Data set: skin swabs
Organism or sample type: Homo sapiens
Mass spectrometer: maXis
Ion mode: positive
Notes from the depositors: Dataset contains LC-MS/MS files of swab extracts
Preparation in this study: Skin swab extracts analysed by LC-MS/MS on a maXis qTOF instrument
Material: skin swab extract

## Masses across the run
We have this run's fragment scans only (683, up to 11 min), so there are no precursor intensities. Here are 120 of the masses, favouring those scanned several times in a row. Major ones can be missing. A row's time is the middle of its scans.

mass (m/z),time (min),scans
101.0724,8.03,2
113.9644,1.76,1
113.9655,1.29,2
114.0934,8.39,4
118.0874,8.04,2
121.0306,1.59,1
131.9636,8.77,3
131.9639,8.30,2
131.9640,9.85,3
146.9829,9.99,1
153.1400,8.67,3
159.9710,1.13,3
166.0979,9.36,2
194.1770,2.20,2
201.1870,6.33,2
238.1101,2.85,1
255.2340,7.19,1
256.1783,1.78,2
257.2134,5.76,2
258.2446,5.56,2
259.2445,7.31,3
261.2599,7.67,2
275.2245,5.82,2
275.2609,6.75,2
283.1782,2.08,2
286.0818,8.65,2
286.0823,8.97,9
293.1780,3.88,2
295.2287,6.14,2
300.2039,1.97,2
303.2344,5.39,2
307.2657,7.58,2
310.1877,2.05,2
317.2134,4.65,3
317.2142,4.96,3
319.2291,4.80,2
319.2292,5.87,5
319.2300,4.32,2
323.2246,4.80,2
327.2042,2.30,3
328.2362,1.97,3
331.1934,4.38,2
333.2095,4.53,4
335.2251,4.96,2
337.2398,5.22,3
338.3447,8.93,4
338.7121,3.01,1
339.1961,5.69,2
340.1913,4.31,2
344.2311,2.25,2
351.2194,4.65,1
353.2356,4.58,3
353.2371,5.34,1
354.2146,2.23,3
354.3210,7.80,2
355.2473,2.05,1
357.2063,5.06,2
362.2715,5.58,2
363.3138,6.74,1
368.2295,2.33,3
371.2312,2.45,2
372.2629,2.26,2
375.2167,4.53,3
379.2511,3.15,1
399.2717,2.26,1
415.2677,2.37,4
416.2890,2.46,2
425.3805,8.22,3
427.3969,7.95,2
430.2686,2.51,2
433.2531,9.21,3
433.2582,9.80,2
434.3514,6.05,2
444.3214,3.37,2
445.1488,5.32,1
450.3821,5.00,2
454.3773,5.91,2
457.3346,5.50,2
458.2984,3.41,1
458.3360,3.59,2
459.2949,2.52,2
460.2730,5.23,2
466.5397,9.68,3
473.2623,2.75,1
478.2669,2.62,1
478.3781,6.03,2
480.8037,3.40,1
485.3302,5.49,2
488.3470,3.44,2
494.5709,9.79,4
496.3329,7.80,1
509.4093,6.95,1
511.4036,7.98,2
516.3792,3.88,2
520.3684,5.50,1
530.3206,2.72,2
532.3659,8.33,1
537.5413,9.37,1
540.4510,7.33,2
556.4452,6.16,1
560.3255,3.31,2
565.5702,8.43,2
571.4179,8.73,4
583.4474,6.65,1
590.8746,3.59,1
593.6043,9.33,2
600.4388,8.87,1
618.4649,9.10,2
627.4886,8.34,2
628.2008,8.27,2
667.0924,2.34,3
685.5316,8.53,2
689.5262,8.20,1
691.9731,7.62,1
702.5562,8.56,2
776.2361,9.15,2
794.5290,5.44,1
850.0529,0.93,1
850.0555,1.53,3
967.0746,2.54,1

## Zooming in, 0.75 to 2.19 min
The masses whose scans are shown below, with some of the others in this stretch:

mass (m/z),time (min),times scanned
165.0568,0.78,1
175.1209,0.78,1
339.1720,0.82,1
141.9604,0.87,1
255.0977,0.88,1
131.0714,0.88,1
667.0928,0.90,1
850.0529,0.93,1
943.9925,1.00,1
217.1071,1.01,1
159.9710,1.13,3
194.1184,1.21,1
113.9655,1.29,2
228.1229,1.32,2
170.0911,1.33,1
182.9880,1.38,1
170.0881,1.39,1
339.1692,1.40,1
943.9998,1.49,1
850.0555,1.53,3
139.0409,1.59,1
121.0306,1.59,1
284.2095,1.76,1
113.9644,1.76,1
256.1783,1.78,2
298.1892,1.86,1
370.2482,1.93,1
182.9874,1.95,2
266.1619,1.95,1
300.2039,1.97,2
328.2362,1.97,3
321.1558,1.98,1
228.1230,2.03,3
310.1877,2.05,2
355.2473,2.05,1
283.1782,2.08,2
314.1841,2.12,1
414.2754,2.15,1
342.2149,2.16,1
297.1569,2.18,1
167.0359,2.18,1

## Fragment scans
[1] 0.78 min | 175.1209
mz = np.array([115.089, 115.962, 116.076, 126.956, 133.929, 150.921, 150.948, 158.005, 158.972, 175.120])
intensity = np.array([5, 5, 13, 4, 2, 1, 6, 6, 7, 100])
Ion formula probably C6H15N4O2+. This scan alone may not settle the call.

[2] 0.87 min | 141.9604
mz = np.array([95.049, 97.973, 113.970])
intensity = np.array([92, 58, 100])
Ion formula probably C4NO3S+. Another ion of the same compound would help confirm this.

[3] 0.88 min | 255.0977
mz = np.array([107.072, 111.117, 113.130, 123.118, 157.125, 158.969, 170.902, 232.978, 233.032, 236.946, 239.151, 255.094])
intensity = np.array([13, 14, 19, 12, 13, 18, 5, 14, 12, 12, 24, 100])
Fragments with one fitting formula: 111.117 C8H15+.

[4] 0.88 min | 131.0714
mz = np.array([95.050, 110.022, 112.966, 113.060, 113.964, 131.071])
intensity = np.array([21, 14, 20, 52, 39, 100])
Neutral losses: H2O to 113.060, 2 H2O to 95.050. C6H11O3+; most likely C6H10O3 as [M+H]+. No structure assigned. This scan alone may not settle the call.
Structure candidates for C6H10O3 [M+H]+, most likely first: 5-hydroxy-6-methyloxan-2-one, CC1OC(=O)CCC1O: 6%; Mevalolactone, CC1(O)CCOC(=O)C1: 6%; 5-(hydroxymethyl)-3-methyloxolan-2-one, CC1CC(CO)OC1=O: 5%; 4-Acetylbutyric acid, CC(=O)CCCC(=O)O: 3%; none of these: 80%

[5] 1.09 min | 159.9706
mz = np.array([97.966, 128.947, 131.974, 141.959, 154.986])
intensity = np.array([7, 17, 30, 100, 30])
Reads as inorganic or metal-containing ion.

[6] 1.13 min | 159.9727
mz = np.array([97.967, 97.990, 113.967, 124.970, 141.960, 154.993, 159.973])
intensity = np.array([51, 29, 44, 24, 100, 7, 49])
Reads as inorganic or metal-containing ion. This scan alone may not settle the call.

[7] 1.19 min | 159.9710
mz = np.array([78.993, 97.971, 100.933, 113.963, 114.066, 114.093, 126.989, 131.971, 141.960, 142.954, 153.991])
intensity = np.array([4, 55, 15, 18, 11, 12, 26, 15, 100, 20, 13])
Neutral losses: H2O to 141.960. Ion formula probably C4H2NO4S+. This scan alone may not settle the call.

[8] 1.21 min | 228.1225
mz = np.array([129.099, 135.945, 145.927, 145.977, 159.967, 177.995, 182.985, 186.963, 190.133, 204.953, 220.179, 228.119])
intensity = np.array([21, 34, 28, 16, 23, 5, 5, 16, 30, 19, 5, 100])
Ion formula probably C9H19NNaO4+. Another ion of the same compound would help confirm this.

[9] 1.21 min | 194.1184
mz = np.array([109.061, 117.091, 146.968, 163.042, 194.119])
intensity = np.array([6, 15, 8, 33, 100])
Ion formula probably C11H16NO2+.

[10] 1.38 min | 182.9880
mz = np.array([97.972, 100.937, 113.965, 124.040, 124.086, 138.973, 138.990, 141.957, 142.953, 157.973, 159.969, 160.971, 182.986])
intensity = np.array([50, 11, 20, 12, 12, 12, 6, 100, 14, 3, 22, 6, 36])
Reads as inorganic or metal-containing ion. This scan alone may not settle the call.

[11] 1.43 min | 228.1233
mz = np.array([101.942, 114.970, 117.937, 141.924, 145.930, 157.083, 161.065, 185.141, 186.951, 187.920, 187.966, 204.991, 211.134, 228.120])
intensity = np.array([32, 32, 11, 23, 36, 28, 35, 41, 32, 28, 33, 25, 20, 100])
Composition C9H19NNaO4+; not identified further. Another ion of the same compound would help confirm this. Much of the strong signal is not assigned to this ion.

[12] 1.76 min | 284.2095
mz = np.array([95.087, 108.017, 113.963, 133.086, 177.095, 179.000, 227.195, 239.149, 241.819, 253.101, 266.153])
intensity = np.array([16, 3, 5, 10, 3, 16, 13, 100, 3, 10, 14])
C12H30NO6+; most likely C12H26O6 as [M+NH4]+. No structure assigned. Likely class: Organooxygen compounds. This scan alone may not settle the call.
Structure candidates for C12H26O6 [M+NH4]+, most likely first: 3,6,9,12,15-Pentaoxaheptadecan-1-ol, CCOCCOCCOCCOCCOCCO: 44%; none of these: 56%

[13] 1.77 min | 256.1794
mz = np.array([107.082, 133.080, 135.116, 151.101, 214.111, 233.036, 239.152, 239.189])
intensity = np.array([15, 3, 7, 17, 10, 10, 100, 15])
Neutral losses: NH3 to 239.152. Formula candidates: C16H22N3+, score 0.83. If right, neutral C16H21N3, [M+H]+. Assuming C16H22N3+: assigned ions: 239.152 C16H19N2+, 135.116 C10H15+.

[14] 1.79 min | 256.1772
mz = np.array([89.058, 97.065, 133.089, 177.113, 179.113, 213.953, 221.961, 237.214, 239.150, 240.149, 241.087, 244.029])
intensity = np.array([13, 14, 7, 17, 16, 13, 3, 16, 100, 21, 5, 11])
Neutral losses: NH3 to 239.150. Assigned ions: 239.150 C10H23O6+, 177.113 C8H17O4+. [M+NH4]+ of C10H22O6, probably pentaethylene glycol, OCCOCCOCCOCCOCCO.
Structure candidates for C10H22O6 [M+NH4]+, most likely first: pentaethylene glycol, OCCOCCOCCOCCOCCO: 86%; none of these: 14%

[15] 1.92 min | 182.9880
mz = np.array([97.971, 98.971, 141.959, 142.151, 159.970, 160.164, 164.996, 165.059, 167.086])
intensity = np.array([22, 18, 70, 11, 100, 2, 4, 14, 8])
Reads as inorganic or metal-containing ion.

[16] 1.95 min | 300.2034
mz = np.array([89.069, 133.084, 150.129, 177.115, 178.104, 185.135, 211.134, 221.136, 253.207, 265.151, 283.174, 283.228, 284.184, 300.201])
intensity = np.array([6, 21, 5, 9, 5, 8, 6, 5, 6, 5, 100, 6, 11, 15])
Ion formula probably C12H30NO7+. Another ion of the same compound would help confirm this.

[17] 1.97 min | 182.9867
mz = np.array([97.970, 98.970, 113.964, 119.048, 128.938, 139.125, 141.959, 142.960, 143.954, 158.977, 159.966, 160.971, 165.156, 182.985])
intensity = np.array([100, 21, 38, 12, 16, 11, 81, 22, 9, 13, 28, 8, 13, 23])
Reads as inorganic or metal-containing ion.

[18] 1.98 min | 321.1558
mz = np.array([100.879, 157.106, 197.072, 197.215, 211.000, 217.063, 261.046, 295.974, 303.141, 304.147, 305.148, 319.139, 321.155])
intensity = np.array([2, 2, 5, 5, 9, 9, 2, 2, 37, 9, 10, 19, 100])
Formula candidates: C15H21N4O4+, score 0.25.

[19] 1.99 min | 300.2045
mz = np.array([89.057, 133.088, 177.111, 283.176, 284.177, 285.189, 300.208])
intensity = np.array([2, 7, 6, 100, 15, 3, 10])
Neutral losses: NH3 to 283.176. Ion formula probably C12H30NO7+. Another ion of the same compound would help confirm this.

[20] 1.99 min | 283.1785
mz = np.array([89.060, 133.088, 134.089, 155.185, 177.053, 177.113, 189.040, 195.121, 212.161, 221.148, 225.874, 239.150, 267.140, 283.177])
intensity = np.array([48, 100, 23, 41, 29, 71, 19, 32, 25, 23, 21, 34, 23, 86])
Composition C12H27O7+; not identified further. This scan alone may not settle the call.

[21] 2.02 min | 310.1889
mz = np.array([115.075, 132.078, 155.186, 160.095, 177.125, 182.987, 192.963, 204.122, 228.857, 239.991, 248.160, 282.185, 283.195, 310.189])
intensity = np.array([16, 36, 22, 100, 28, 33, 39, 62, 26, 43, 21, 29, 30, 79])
C13H28NO7+; most likely C13H27NO7 as [M+H]+. No structure assigned. This scan alone may not settle the call.
Structure candidates for C13H27NO7 [M+H]+, most likely first: O=CN(CCOCCOCCO)CCOCCOCCO (in silico): 12%; CNC(=O)COCCOCCOCCOCCOCCO: 4%; none of these: 84%

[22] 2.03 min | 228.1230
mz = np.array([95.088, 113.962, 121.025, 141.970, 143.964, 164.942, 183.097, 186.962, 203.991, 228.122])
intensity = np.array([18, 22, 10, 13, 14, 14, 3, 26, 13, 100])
Ion formula probably C11H18NO4+. This scan alone may not settle the call. Much of the strong signal is not assigned to this ion.

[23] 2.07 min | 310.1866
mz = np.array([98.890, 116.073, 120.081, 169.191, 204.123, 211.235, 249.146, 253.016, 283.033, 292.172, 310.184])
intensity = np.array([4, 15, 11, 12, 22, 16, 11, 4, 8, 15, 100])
Composition C13H28NO7+; not identified further. This scan alone may not settle the call.

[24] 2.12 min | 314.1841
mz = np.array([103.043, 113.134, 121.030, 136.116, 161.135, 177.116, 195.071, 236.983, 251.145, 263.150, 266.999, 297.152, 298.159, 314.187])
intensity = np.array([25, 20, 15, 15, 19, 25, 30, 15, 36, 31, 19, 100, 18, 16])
Ion formula probably C12H28NO8+. This scan alone may not settle the call.

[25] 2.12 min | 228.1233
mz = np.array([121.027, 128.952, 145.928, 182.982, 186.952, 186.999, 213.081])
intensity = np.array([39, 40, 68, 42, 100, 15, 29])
Ion formula probably C9H19NNaO4+. Another ion of the same compound would help confirm this.

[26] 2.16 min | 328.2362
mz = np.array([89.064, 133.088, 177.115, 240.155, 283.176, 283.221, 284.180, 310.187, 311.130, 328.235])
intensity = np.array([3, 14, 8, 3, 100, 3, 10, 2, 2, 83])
Neutral losses: C2H7N to 283.176. Tentatively CCOCCOCCOCCOCCOCCOCCO (C14H30O7, [M+NH4]+). This scan alone may not settle the call.
Structure candidates for C14H30O7 [M+NH4]+, most likely first: CCOCCOCCOCCOCCOCCOCCO: 52%; none of these: 48%

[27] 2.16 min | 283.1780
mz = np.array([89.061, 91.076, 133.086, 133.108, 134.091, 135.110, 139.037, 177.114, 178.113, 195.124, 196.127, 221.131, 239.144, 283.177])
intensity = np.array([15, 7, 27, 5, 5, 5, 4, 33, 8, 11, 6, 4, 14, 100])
Tentatively Hexaethylene glycol, OCCOCCOCCOCCOCCOCCO (C12H26O7, [M+H]+). This scan alone may not settle the call.
Structure candidates for C12H26O7 [M+H]+, most likely first: Hexaethylene glycol, OCCOCCOCCOCCOCCOCCO: 50%; none of these: 50%

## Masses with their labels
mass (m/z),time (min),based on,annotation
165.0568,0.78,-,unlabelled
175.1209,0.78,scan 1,tentatively C6H15N4O2+
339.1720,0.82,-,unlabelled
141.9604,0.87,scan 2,tentatively C4NO3S+
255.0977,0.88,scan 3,unlabelled
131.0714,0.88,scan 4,probably C6H10O3 [M+H]+
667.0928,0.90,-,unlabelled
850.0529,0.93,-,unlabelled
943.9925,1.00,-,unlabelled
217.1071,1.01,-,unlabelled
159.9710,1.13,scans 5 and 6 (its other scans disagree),probably an inorganic or metal-containing ion
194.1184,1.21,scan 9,tentatively C11H16NO2+
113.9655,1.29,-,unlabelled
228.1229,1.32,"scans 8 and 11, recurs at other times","tentatively C9H19NNaO4+ (perhaps background, or a peak's tail)"
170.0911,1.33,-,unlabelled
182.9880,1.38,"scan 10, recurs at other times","probably an inorganic or metal-containing ion (perhaps background, or a peak's tail)"
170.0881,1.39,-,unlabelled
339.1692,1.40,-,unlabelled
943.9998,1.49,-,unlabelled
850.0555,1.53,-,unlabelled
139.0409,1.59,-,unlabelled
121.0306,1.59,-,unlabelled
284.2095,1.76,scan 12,"probably C12H26O6 [M+NH4]+, in a PEG-type series, so probably a contaminant"
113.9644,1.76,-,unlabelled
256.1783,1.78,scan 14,"likely pentaethylene glycol, C10H22O6 [M+NH4]+, usually a lab contaminant"
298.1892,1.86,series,"probably a PEG-type polymer or detergent, one of a series with steps of C2H4O"
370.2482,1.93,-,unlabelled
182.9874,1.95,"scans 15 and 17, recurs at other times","probably an inorganic or metal-containing ion (perhaps background, or a peak's tail)"
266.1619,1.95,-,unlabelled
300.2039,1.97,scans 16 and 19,tentatively C12H30NO7+
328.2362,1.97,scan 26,"tentatively CCOCCOCCOCCOCCOCCOCCO, C14H30O7 [M+NH4]+, usually a lab contaminant"
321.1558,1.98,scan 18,unlabelled
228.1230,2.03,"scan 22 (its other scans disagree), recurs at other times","tentatively C11H18NO4+ (the spectrum may be mixed) (perhaps background, or a peak's tail)"
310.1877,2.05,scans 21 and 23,probably C13H27NO7 [M+H]+
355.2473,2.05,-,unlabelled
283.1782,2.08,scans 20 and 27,"tentatively Hexaethylene glycol, C12H26O7 [M+H]+, usually a lab contaminant"
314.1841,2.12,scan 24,tentatively C12H28NO8+
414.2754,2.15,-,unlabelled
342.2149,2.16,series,"probably a PEG-type polymer or detergent, one of a series with steps of C2H4O"
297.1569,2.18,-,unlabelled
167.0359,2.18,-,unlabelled